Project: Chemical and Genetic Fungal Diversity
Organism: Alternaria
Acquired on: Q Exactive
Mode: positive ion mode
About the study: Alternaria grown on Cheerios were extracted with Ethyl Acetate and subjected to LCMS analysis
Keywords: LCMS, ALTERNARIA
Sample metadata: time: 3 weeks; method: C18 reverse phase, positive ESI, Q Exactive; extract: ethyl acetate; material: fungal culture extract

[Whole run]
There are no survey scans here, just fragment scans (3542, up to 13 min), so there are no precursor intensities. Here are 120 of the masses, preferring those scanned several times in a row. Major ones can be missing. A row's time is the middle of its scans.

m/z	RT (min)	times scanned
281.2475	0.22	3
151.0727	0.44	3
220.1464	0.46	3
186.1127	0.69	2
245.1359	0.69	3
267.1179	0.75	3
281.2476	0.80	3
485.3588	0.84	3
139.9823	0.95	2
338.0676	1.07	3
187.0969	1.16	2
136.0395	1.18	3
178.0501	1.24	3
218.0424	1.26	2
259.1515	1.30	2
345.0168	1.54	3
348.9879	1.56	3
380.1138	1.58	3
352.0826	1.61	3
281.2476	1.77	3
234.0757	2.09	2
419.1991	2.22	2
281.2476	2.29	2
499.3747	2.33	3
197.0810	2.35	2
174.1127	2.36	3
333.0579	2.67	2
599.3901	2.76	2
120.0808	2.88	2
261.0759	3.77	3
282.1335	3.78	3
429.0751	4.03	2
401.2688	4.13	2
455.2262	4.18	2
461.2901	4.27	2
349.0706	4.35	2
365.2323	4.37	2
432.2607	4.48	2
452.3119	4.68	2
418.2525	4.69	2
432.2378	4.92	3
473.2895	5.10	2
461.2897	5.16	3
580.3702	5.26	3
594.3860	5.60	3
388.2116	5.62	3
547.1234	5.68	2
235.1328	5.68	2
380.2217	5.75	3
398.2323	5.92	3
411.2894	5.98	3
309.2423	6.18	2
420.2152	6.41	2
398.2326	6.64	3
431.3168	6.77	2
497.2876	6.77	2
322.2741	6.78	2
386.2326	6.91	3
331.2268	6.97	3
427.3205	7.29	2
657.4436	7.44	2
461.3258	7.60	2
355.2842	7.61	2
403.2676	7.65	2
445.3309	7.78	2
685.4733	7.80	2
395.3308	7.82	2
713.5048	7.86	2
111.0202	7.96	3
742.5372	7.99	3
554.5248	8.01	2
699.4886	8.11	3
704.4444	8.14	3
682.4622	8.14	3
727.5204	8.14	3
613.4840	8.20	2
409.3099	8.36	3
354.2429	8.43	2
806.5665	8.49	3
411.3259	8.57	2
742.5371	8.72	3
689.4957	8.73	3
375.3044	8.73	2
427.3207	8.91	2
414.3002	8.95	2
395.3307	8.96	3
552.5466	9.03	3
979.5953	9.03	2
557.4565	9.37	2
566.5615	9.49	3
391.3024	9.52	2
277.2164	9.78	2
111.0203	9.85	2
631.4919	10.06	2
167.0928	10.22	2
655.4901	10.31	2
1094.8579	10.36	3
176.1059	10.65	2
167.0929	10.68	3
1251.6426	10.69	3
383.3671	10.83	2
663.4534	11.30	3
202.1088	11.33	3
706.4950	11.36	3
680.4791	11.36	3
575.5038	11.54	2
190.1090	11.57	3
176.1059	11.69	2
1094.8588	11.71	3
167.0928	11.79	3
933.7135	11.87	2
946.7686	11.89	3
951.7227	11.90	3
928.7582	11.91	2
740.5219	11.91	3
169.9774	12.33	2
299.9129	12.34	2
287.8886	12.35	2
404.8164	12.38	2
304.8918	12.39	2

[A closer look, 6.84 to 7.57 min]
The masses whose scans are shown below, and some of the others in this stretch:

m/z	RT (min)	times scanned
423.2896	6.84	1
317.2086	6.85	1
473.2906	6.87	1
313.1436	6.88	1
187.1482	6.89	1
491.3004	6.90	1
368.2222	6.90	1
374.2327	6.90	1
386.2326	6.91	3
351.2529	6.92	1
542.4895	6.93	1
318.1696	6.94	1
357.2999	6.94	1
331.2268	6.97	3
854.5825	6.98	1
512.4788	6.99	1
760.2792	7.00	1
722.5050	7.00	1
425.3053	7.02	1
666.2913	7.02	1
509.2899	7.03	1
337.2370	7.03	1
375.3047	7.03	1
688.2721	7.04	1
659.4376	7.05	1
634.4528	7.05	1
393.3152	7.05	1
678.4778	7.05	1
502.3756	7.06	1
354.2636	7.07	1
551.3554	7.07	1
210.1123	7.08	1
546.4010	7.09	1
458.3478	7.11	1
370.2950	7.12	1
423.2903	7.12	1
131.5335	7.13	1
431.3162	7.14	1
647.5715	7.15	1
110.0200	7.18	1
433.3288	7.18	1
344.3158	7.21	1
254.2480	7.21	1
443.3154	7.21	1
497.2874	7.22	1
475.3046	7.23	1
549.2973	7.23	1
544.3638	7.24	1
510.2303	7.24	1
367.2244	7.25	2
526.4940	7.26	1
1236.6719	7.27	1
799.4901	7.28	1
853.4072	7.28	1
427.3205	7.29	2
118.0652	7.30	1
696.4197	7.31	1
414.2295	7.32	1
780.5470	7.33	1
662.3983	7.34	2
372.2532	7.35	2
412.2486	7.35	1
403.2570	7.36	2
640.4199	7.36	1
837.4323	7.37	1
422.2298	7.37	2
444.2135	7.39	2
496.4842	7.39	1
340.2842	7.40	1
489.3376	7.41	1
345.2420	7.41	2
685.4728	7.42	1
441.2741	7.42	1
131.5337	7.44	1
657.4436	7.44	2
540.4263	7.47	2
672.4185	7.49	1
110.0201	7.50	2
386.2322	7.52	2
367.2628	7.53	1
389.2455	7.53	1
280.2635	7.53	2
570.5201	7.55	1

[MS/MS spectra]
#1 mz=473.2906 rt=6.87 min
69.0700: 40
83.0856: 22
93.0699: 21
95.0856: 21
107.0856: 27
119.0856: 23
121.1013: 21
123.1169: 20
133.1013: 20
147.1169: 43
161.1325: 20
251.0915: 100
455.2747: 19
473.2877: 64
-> The ion is C28H41O6+. Confidence 0.99.
Structure candidates for C28H40O6 [M+H]+, most likely first: 19% Macrocarpal E, CC(C)CC(c1c(O)c(C=O)c(O)c(C=O)c1O)C1CCC(C)C2=CC(C(C)(C)O)CCC21C; 10% CC(C)CC(=O)c1c(O)c(C=O)c(O)c(CC2(C)CC3C(C2)C(C)(O)CCC2C3C2(C)C)c1O; 6% CC(C)CC(=O)c1c(O)c(C=O)c(O)c(CC2(C)CCC3C2=CC(C(C)(C)O)CCC3C)c1O; 6% C=C1CCC(Cc2c(O)c(C=O)c(O)c(C(=O)CC(C)C)c2O)C2(C)CCC(C(C)(C)O)CC12; 4% CC(C)CC(=O)c1c(O)c(C=O)c(O)c(CC2(C)CCC3C2C2C(CCC3(C)O)C2(C)C)c1O; 55% not listed
Peaks: m/z 69.0700 C5H9+; m/z 83.0856 C6H11+; m/z 93.0699 C7H9+; m/z 95.0856 C7H11+; m/z 107.0856 C8H11+; m/z 119.0856 C9H11+; m/z 121.1013 C9H13+; m/z 123.1169 C9H15+; m/z 133.1013 C10H13+; m/z 147.1169 C11H15+; m/z 161.1325 C12H17+; m/z 251.0915 C13H15O5+; m/z 473.2877 C28H41O6+ precursor

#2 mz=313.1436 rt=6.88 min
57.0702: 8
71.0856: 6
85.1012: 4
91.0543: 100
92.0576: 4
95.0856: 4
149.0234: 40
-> Benzyl butyl phthalate, CCCCOC(=O)c1ccccc1C(=O)OCc1ccccc1 or a close isomer (C19H20O4, [M+H]+). Confidence 0.92. Class: Benzene and substituted derivatives.
Peaks: m/z 57.0702 C4H9+; m/z 71.0856 C5H11+; m/z 85.1012 C6H13+; m/z 91.0543 C7H7+; m/z 95.0856 C7H11+; m/z 149.0234 C8H5O3+

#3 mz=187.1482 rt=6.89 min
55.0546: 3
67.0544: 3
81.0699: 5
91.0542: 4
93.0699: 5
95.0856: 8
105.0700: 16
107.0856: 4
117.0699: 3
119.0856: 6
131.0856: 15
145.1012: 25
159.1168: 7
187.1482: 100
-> The ion is C14H19+. Confidence 1.00.
Peaks: m/z 55.0546 C4H7+; m/z 67.0544 C5H7+; m/z 81.0699 C6H9+; m/z 91.0542 C7H7+ loss of C7H12; m/z 93.0699 C7H9+ loss of C7H10; m/z 95.0856 C7H11+ loss of C7H8; m/z 105.0700 C8H9+ loss of C6H10; m/z 107.0856 C8H11+ loss of C6H8; m/z 117.0699 C9H9+ loss of C5H10; m/z 119.0856 C9H11+ loss of C5H8; m/z 131.0856 C10H11+ loss of C4H8; m/z 145.1012 C11H13+ loss of C3H6; m/z 159.1168 C12H15+ loss of C2H4; m/z 187.1482 C14H19+ precursor

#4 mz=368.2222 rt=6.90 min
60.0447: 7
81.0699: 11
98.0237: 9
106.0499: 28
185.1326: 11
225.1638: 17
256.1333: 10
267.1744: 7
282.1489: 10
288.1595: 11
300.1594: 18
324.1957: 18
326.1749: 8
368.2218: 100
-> The ion is C23H30NO3+. Confidence 0.99.
Peaks: m/z 60.0447 C2H6NO+; m/z 81.0699 C6H9+; m/z 98.0237 C4H4NO2+; m/z 106.0499 C3H8NO3+; m/z 185.1326 C14H17+; m/z 225.1638 C17H21+; m/z 256.1333 C16H18NO2+; m/z 267.1744 C19H23O+; m/z 282.1489 C18H20NO2+ loss of C5H10O; m/z 288.1595 C17H22NO3+ loss of C6H8; m/z 300.1594 C18H22NO3+ loss of C5H8; m/z 324.1957 C21H26NO2+ loss of C2H4O; m/z 326.1749 C20H24NO3+ loss of C3H6; m/z 368.2218 C23H30NO3+ precursor

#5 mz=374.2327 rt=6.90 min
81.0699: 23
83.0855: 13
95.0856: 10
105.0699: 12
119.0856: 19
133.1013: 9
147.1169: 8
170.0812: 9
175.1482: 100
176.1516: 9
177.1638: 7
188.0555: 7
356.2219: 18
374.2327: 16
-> Formula C22H31NO4, ion [M+H]+. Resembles Equisetin (CC=CC1C=CC2CC(C)CCC2C1(C)C(O)=C1C(=O)C(CO)N(C)C1=O) but not peak for peak; possibly an isomer.
Peaks: m/z 81.0699 C6H9+; m/z 83.0855 C6H11+; m/z 95.0856 C7H11+; m/z 105.0699 C8H9+; m/z 119.0856 C9H11+; m/z 133.1013 C10H13+; m/z 147.1169 C11H15+; m/z 170.0812 C8H12NO3+; m/z 175.1482 C13H19+; m/z 177.1638 C13H21+; m/z 356.2219 C22H30NO3+ loss of H2O; m/z 374.2327 C22H32NO4+ precursor

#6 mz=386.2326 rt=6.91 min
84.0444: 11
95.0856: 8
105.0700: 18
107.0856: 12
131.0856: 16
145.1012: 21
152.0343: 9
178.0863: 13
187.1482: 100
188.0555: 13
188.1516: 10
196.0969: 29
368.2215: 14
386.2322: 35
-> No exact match. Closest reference: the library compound, CC=CC=CC1C=CC2CC(C)CCC2C1(C)C(=O)c1c(O)[nH]c(C(C)O)c1O ([M+H]+ 400.2482), shifted by -14.0157 (-CH2). Likely C23H31NO4, observed as [M+H]+. Probably one CH2 fewer (demethylated form or lower homolog); the site is not known. Treat the relationship as a lead only.
Peaks: m/z 84.0444 C4H6NO+; m/z 95.0856 C7H11+; m/z 105.0700 C8H9+; m/z 107.0856 C8H11+; m/z 131.0856 C10H11+; m/z 145.1012 C11H13+; m/z 152.0343 C7H6NO3+; m/z 178.0863 C10H12NO2+; m/z 187.1482 C14H19+; m/z 196.0969 C10H14NO3+; m/z 368.2215 C23H30NO3+ loss of H2O; m/z 386.2322 C23H32NO4+ precursor

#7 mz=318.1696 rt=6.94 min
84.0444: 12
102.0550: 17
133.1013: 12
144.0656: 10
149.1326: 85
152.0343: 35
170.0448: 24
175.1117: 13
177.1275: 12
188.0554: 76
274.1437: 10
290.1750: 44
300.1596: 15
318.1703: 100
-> The ion is C18H24NO4+. Confidence 0.97.
Peaks: m/z 84.0444 C4H6NO+; m/z 102.0550 C4H8NO2+; m/z 133.1013 C10H13+; m/z 144.0656 C6H10NO3+; m/z 149.1326 C11H17+; m/z 152.0343 C7H6NO3+; m/z 170.0448 C7H8NO4+; m/z 175.1117 C12H15O+; m/z 177.1275 C12H17O+; m/z 274.1437 C16H20NO3+ loss of C2H4O; m/z 290.1750 C17H24NO3+ loss of CO; m/z 300.1596 C18H22NO3+ loss of H2O; m/z 318.1703 C18H24NO4+ precursor

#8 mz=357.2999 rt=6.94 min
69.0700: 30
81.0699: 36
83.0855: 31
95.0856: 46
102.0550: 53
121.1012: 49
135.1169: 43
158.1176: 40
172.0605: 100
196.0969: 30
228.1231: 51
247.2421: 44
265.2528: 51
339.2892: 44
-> The ion is C21H41O4+. Confidence 1.00. Class: Glycerolipids.
Peaks: m/z 69.0700 C5H9+; m/z 81.0699 C6H9+; m/z 83.0855 C6H11+; m/z 95.0856 C7H11+; m/z 121.1012 C9H13+; m/z 135.1169 C10H15+; m/z 247.2421 C18H31+; m/z 265.2528 C18H33O+ loss of C3H8O3; m/z 339.2892 C21H39O3+ loss of H2O

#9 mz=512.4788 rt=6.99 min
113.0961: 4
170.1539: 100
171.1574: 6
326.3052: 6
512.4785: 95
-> Tentative composition C30H62N3O3+. Confidence 0.67.
Peaks: m/z 113.0961 C7H13O+; m/z 170.1539 C10H20NO+; m/z 326.3052 C20H40NO2+; m/z 512.4785 C30H62N3O3+ precursor

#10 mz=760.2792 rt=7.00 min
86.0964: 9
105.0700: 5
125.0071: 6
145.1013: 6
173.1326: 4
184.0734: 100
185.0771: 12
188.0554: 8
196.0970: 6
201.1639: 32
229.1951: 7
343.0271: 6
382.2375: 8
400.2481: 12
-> Small ions: 145.1013 C11H13+, 105.0700 C8H9+, 86.0964 C5H12N+. No formula scored well. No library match.

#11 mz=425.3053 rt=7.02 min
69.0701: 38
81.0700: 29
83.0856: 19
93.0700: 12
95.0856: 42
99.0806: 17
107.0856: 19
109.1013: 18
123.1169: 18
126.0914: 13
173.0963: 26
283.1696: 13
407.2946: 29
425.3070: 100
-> The ion is C28H41O3+. Possibly formed in the source. Confidence 1.00.
Peaks: m/z 69.0701 C5H9+; m/z 81.0700 C6H9+; m/z 83.0856 C6H11+; m/z 93.0700 C7H9+; m/z 95.0856 C7H11+; m/z 99.0806 C6H11O+; m/z 107.0856 C8H11+; m/z 109.1013 C8H13+; m/z 123.1169 C9H15+; m/z 173.0963 C12H13O+; m/z 283.1696 C19H23O2+; m/z 407.2946 C28H39O2+ loss of H2O; m/z 425.3070 C28H41O3+ precursor

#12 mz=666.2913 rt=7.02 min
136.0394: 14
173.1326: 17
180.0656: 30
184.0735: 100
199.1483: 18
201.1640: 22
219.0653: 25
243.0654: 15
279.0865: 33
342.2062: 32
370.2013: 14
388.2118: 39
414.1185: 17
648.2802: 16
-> Losses from the precursor: H2O to 648.2802. Tentative formulas, best first: C36H44NO11+, score 0.85. If C36H44NO11+: assigned product ions: 648.2802 C36H42NO10+, 414.1185 C21H20NO8+, 388.2118 C22H30NO5+, 370.2013 C22H28NO4+, 342.2062 C21H28NO3+, 279.0865 C14H15O6+, 243.0654 C14H11O4+, 219.0653 C12H11O4+, 201.1640 C15H21+, 199.1483 C15H19+, 180.0656 C9H10NO3+, 173.1326 C13H17+, 136.0394 C7H6NO2+. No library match.

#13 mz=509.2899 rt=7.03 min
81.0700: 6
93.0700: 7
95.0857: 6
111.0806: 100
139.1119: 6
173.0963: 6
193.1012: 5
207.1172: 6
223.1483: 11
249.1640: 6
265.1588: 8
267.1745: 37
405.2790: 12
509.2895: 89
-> Tentative formulas, best first: C31H41O6+, score 0.89. If C31H41O6+: fragments: 405.2790 C28H37O2+, 267.1745 C19H23O+, 265.1588 C19H21O+, 249.1640 C19H21+, 223.1483 C17H19+, 207.1172 C16H15+, 193.1012 C15H13+, 173.0963 C12H13O+, 139.1119 C9H15O+, 111.0806 C7H11O+, 95.0857 C7H11+, 93.0700 C7H9+, 81.0700 C6H9+. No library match.

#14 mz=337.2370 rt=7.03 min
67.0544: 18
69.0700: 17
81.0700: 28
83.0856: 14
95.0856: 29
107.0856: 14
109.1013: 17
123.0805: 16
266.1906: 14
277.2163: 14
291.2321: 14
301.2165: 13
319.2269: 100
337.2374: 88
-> The ion is C20H33O4+. Confidence 1.00.
Peaks: m/z 67.0544 C5H7+; m/z 69.0700 C5H9+; m/z 81.0700 C6H9+; m/z 83.0856 C6H11+; m/z 95.0856 C7H11+; m/z 107.0856 C8H11+; m/z 109.1013 C8H13+; m/z 123.0805 C8H11O+; m/z 277.2163 C18H29O2+ loss of C2H4O2; m/z 291.2321 C19H31O2+ loss of CH2O2; m/z 301.2165 C20H29O2+ loss of 2 H2O; m/z 319.2269 C20H31O3+ loss of H2O; m/z 337.2374 C20H33O4+ precursor

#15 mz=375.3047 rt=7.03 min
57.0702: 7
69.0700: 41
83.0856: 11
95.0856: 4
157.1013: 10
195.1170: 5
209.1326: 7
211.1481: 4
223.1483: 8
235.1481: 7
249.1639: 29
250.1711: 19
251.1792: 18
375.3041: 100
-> The ion is C28H39+. Confidence 1.00.
Peaks: m/z 57.0702 C4H9+; m/z 69.0700 C5H9+; m/z 83.0856 C6H11+; m/z 95.0856 C7H11+; m/z 157.1013 C12H13+; m/z 195.1170 C15H15+; m/z 209.1326 C16H17+; m/z 211.1481 C16H19+; m/z 223.1483 C17H19+; m/z 235.1481 C18H19+; m/z 249.1639 C19H21+; m/z 250.1711 C19H22+•; m/z 251.1792 C19H23+; m/z 375.3041 C28H39+ precursor

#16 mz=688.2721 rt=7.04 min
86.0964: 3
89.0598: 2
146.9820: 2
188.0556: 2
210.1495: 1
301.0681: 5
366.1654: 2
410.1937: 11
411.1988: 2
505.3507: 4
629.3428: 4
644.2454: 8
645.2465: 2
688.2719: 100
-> Small ions: 89.0598 C4H9O2+, 86.0964 C5H12N+. No formula scored well. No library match.

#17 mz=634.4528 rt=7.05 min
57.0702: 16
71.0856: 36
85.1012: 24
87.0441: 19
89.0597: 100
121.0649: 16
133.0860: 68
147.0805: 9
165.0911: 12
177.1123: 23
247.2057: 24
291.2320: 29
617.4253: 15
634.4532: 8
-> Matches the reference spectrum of Nonoxynol-9. Formula C33H60O10, ion [M+NH4]+, structure C(COCCOCCOCCOCCOCCOCCOCCOc1ccc(CCCCCCCCC)cc1)OCCO. Stereochemistry is not determined.
Peaks: m/z 57.0702 C4H9+; m/z 71.0856 C5H11+; m/z 85.1012 C6H13+; m/z 87.0441 C4H7O2+; m/z 89.0597 C4H9O2+; m/z 121.0649 C8H9O+; m/z 133.0860 C6H13O3+; m/z 147.0805 C10H11O+; m/z 165.0911 C10H13O2+; m/z 177.1123 C8H17O4+; m/z 247.2057 C17H27O+; m/z 291.2320 C19H31O2+; m/z 617.4253 C33H61O10+ loss of NH3; m/z 634.4532 C33H64NO10+ precursor

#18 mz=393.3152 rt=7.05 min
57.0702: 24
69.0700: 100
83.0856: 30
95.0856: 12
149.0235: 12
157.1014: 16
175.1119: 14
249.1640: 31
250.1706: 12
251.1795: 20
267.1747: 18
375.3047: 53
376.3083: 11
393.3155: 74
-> The ion is C28H41O+. Confidence 0.96.
Peaks: m/z 57.0702 C4H9+; m/z 69.0700 C5H9+; m/z 83.0856 C6H11+; m/z 95.0856 C7H11+; m/z 157.1014 C12H13+; m/z 175.1119 C12H15O+; m/z 249.1640 C19H21+; m/z 251.1795 C19H23+; m/z 267.1747 C19H23O+; m/z 375.3047 C28H39+ loss of H2O; m/z 393.3155 C28H41O+ precursor

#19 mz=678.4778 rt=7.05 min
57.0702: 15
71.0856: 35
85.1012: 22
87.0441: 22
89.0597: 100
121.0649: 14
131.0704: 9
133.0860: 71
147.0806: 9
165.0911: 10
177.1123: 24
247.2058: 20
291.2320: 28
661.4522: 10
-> The ion is C35H68NO11+. Confidence 0.99.
Peaks: m/z 57.0702 C4H9+; m/z 71.0856 C5H11+; m/z 85.1012 C6H13+; m/z 87.0441 C4H7O2+; m/z 89.0597 C4H9O2+; m/z 121.0649 C8H9O+; m/z 131.0704 C6H11O3+; m/z 133.0860 C6H13O3+; m/z 147.0806 C10H11O+; m/z 165.0911 C10H13O2+; m/z 177.1123 C8H17O4+; m/z 247.2058 C17H27O+; m/z 291.2320 C19H31O2+; m/z 661.4522 C35H65O11+ loss of NH3

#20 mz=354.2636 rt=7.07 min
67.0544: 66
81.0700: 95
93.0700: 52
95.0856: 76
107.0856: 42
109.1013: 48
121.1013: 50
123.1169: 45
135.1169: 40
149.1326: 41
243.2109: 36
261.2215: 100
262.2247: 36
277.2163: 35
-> Likely formula C20H32O4 ([M+NH4]+, ion C20H36NO4+). Confidence 0.98.
Peaks: m/z 67.0544 C5H7+; m/z 81.0700 C6H9+; m/z 93.0700 C7H9+; m/z 95.0856 C7H11+; m/z 107.0856 C8H11+; m/z 109.1013 C8H13+; m/z 121.1013 C9H13+; m/z 123.1169 C9H15+; m/z 135.1169 C10H15+; m/z 149.1326 C11H17+; m/z 243.2109 C18H27+; m/z 261.2215 C18H29O+ loss of C2H7NO3; m/z 277.2163 C18H29O2+ loss of C2H7NO2

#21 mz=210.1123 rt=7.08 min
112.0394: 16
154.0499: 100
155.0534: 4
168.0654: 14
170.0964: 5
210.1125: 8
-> Likely formula C11H15NO3 ([M+H]+, ion C11H16NO3+). Confidence 0.88.
Peaks: m/z 112.0394 C5H6NO2+ loss of C6H10O; m/z 154.0499 C7H8NO3+ loss of C4H8; m/z 168.0654 C8H10NO3+ loss of C3H6; m/z 210.1125 C11H16NO3+ precursor

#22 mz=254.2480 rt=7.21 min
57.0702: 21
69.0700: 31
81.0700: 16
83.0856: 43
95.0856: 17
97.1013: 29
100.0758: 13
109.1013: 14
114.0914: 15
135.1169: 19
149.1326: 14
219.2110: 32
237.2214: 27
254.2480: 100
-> Likely formula C16H31NO ([M+H]+, ion C16H32NO+). Confidence 0.75.
Peaks: m/z 57.0702 C4H9+; m/z 69.0700 C5H9+; m/z 81.0700 C6H9+; m/z 83.0856 C6H11+; m/z 95.0856 C7H11+; m/z 97.1013 C7H13+; m/z 100.0758 C5H10NO+; m/z 109.1013 C8H13+; m/z 114.0914 C6H12NO+; m/z 135.1169 C10H15+; m/z 219.2110 C16H27+ loss of H2O + NH3; m/z 237.2214 C16H29O+ loss of NH3; m/z 254.2480 C16H32NO+ precursor

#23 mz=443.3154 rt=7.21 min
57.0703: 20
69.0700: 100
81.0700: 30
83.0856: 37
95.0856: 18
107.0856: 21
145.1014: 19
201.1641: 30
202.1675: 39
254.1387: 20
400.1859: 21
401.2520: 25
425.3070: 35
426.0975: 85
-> Tentative composition C28H43O4+. Confidence 0.56.
Peaks: m/z 57.0703 C4H9+; m/z 69.0700 C5H9+; m/z 81.0700 C6H9+; m/z 83.0856 C6H11+; m/z 95.0856 C7H11+; m/z 107.0856 C8H11+; m/z 145.1014 C11H13+; m/z 201.1641 C15H21+

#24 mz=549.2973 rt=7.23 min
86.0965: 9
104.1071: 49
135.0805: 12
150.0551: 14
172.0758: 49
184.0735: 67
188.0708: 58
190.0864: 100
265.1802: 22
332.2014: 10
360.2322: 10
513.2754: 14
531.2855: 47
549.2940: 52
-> Losses from the precursor: 2 H2O to 513.2754. Small ions: 135.0805 C9H11O+, 104.1071 C5H14NO+, 86.0965 C5H12N+. Tentative formulas, best first: C32H41N2O6+, score 0.25. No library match.

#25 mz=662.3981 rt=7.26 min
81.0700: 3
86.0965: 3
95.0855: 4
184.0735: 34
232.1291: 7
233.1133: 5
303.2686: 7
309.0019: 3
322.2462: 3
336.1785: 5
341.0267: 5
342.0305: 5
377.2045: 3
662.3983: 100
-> Small ions: 95.0855 C7H11+, 86.0965 C5H12N+, 81.0700 C6H9+. Tentative formulas, best first: C33H57N3NaO9+, score 0.45. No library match.

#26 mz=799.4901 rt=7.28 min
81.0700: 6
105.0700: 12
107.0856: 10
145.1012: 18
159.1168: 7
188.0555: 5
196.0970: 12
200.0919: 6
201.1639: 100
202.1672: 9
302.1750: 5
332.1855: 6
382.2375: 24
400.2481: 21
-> Tentative composition C48H67N2O8+. Confidence 0.63.
Peaks: m/z 81.0700 C6H9+; m/z 105.0700 C8H9+; m/z 107.0856 C8H11+; m/z 145.1012 C11H13+; m/z 159.1168 C12H15+; m/z 188.0555 C7H10NO5+; m/z 196.0970 C10H14NO3+; m/z 200.0919 C9H14NO4+; m/z 201.1639 C15H21+; m/z 302.1750 C18H24NO3+; m/z 332.1855 C19H26NO4+; m/z 382.2375 C24H32NO3+; m/z 400.2481 C24H34NO4+

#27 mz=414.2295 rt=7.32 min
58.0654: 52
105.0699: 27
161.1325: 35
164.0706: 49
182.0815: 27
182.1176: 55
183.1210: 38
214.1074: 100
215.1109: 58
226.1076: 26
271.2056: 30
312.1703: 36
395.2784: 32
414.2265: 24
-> Small ions: 161.1325 C12H17+, 105.0699 C8H9+, 58.0654 C3H8N+. No formula scored well. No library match.

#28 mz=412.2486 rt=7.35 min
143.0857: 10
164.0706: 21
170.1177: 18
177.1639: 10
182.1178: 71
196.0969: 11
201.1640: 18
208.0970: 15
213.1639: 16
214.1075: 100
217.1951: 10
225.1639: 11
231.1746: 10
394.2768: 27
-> Tentative composition C25H34NO4+. Confidence 0.86.
Peaks: m/z 143.0857 C11H11+; m/z 164.0706 C9H10NO2+; m/z 170.1177 C9H16NO2+; m/z 177.1639 C13H21+; m/z 182.1178 C10H16NO2+; m/z 196.0969 C10H14NO3+; m/z 201.1640 C15H21+; m/z 208.0970 C11H14NO3+; m/z 213.1639 C16H21+; m/z 214.1075 C10H16NO4+; m/z 217.1951 C16H25+; m/z 225.1639 C17H21+; m/z 231.1746 C16H23O+

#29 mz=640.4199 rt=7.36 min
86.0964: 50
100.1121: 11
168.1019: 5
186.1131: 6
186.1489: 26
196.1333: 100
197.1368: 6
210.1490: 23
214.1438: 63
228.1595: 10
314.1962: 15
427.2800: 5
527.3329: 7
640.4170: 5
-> [M+H]+ of C33H57N3O9, probably Enniatin B, CC(C)C1OC(=O)C(C(C)C)N(C)C(=O)C(C(C)C)OC(=O)C(C(C)C)N(C)C(=O)C(C(C)C)OC(=O)C(C(C)C)N(C)C1=O. Confidence 0.83.
Structure candidates for C33H57N3O9 [M+H]+, most likely first: 83% Enniatin B, CC(C)C1OC(=O)C(C(C)C)N(C)C(=O)C(C(C)C)OC(=O)C(C(C)C)N(C)C(=O)C(C(C)C)OC(=O)C(C(C)C)N(C)C1=O; 17% not listed
Peaks: m/z 86.0964 C5H12N+; m/z 100.1121 C6H14N+; m/z 168.1019 C9H14NO2+; m/z 186.1131 C9H16NO3+; m/z 186.1489 C10H20NO2+; m/z 196.1333 C11H18NO2+; m/z 210.1490 C12H20NO2+; m/z 214.1438 C11H20NO3+; m/z 228.1595 C12H22NO3+; m/z 314.1962 C16H28NO5+; m/z 427.2800 C22H39N2O6+; m/z 527.3329 C27H47N2O8+; m/z 640.4170 C33H58N3O9+ precursor

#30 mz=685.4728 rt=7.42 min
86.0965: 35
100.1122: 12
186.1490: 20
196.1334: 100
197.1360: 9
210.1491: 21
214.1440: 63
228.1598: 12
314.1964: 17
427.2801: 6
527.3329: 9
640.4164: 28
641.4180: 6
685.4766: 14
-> [M+NH4]+ of C35H61N3O9; a weak lead is Enniatin I, CCC(C)C1OC(=O)C(C(C)C)N(C)C(=O)C(C(C)C)OC(=O)C(C(C)C)N(C)C(=O)C(C(C)CC)OC(=O)C(C(C)C)N(C)C1=O or something close to it. Confidence 0.52.
Peaks: m/z 86.0965 C5H12N+; m/z 100.1122 C6H14N+; m/z 186.1490 C10H20NO2+; m/z 196.1334 C11H18NO2+; m/z 210.1491 C12H20NO2+; m/z 214.1440 C11H20NO3+; m/z 228.1598 C12H22NO3+; m/z 314.1964 C16H28NO5+; m/z 427.2801 C22H39N2O6+; m/z 527.3329 C27H47N2O8+; m/z 640.4164 C33H58N3O9+ loss of C2H7N; m/z 685.4766 C35H65N4O9+ precursor

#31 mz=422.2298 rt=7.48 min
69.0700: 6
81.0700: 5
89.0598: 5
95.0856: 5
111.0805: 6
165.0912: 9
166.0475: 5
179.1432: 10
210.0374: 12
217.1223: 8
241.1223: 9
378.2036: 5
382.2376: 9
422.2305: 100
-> Tentative composition C24H33NNaO4+. A better scan would help confirm this. Confidence 0.78.
Peaks: m/z 69.0700 C5H9+; m/z 81.0700 C6H9+; m/z 95.0856 C7H11+; m/z 111.0805 C7H11O+; m/z 165.0912 C10H13O2+; m/z 166.0475 C6H9NNaO3+; m/z 179.1432 C12H19O+; m/z 217.1223 C14H17O2+; m/z 241.1223 C16H17O2+; m/z 378.2036 C22H29NNaO3+ loss of C2H4O; m/z 382.2376 C24H32NO3+ loss of HNaO; m/z 422.2305 C24H33NNaO4+ precursor

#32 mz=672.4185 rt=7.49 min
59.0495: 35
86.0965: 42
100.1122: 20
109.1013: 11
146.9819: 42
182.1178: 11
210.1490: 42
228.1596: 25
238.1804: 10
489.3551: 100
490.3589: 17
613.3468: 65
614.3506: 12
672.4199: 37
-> Losses from the precursor: C3H9N to 613.3468. Small ions: 109.1013 C8H13+, 100.1122 C6H14N+, 86.0965 C5H12N+, 59.0495 C3H7O+. No formula scored well. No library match.

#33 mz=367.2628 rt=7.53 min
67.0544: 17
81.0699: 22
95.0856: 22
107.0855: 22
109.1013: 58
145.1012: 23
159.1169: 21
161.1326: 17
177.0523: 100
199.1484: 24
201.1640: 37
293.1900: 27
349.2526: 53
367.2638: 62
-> The ion is C25H35O2+. Confidence 1.00.
Peaks: m/z 67.0544 C5H7+; m/z 81.0699 C6H9+; m/z 95.0856 C7H11+; m/z 107.0855 C8H11+; m/z 109.1013 C8H13+; m/z 145.1012 C11H13+; m/z 159.1169 C12H15+; m/z 161.1326 C12H17+; m/z 199.1484 C15H19+; m/z 201.1640 C15H21+; m/z 293.1900 C21H25O+ loss of C4H10O; m/z 349.2526 C25H33O+ loss of H2O; m/z 367.2638 C25H35O2+ precursor

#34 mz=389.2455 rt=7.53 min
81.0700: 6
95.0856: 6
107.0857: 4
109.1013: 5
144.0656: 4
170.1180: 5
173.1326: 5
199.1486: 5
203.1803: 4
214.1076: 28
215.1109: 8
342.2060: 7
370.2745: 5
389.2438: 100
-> The ion is C25H34NaO2+. This ion alone may not settle the call.

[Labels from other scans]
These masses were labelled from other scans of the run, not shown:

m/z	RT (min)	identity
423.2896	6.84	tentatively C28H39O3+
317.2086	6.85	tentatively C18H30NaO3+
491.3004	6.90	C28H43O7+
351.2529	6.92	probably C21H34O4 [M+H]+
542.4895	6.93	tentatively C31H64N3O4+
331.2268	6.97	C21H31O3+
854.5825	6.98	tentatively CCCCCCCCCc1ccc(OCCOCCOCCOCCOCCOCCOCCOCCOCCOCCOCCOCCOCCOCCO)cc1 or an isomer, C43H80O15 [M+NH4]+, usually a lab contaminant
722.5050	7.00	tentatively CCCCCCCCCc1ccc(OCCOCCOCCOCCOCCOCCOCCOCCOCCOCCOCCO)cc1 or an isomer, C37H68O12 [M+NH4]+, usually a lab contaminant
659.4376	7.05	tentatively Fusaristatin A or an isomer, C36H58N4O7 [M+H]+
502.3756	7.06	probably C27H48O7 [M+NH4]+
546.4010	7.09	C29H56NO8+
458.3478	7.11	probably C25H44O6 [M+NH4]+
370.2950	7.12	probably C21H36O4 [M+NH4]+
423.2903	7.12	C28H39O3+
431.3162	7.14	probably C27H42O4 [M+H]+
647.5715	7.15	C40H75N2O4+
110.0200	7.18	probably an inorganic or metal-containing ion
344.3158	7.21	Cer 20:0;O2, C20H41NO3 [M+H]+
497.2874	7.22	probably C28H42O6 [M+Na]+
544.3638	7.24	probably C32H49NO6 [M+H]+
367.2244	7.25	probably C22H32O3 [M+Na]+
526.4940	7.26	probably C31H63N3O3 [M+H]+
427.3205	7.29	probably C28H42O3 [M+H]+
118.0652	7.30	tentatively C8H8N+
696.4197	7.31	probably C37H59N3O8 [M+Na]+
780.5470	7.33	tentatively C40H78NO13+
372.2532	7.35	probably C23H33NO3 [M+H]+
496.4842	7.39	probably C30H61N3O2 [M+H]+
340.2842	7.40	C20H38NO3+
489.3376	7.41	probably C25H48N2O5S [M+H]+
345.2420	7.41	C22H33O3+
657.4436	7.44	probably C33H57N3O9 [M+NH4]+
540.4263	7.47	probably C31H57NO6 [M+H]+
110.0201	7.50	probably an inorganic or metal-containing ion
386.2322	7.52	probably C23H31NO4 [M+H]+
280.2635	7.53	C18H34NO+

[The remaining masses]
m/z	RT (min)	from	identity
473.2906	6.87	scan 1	C28H41O6+
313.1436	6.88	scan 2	Benzyl butyl phthalate or an isomer, C19H20O4 [M+H]+, usually a lab contaminant
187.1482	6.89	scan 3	C14H19+
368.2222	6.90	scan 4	C23H30NO3+
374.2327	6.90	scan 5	tentatively Equisetin or an isomer, C22H31NO4 [M+H]+
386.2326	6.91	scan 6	probably C23H31NO4 [M+H]+
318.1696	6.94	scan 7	C18H24NO4+
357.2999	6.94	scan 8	C21H41O4+
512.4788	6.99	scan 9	tentatively C30H62N3O3+
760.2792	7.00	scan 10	unknown
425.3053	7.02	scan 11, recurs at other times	C28H41O3+ (perhaps background, or a peak's tail)
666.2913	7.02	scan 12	unknown
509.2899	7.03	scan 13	unknown
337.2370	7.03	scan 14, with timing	probably [M+H]+ of the molecule that gives 354.2636 (C20H32O4)
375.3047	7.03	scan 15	C28H39+
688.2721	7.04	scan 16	unknown
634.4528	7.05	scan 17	putatively Nonoxynol-9, C33H60O10 [M+NH4]+, usually a lab contaminant
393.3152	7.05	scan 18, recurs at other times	C28H41O+ (perhaps background, or a peak's tail)
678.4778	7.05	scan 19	C35H68NO11+
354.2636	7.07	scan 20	probably C20H32O4 [M+NH4]+
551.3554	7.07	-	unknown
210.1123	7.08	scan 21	probably C11H15NO3 [M+H]+
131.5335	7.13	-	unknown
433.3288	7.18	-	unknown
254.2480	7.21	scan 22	probably C16H31NO [M+H]+
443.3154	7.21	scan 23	tentatively C28H43O4+
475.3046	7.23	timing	probably [M+H]+ of the molecule that gives 497.2874 (C28H42O6)
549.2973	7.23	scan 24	unknown
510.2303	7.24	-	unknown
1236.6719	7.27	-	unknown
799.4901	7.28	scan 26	tentatively C48H67N2O8+
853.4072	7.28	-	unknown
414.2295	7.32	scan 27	unknown
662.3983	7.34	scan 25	unknown
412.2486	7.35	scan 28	tentatively C25H34NO4+
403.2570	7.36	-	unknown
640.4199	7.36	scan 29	likely Enniatin B, C33H57N3O9 [M+H]+
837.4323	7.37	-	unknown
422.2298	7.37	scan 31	tentatively C24H33NNaO4+
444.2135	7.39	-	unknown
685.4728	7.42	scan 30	tentatively Enniatin I or an isomer, C35H61N3O9 [M+NH4]+
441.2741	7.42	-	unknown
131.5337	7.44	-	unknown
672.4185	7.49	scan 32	unknown
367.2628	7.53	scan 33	C25H35O2+
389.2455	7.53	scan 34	probably C25H34NaO2+
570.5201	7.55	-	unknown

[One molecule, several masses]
- At 7.07 min, 2 masses probably come from one molecule, C20H32O4: 354.2636 [M+NH4]+ and 337.2370 [M+H]+.
- At 7.22 min, 2 masses probably come from one molecule, C28H42O6: 497.2874 [M+Na]+ and 475.3046 [M+H]+.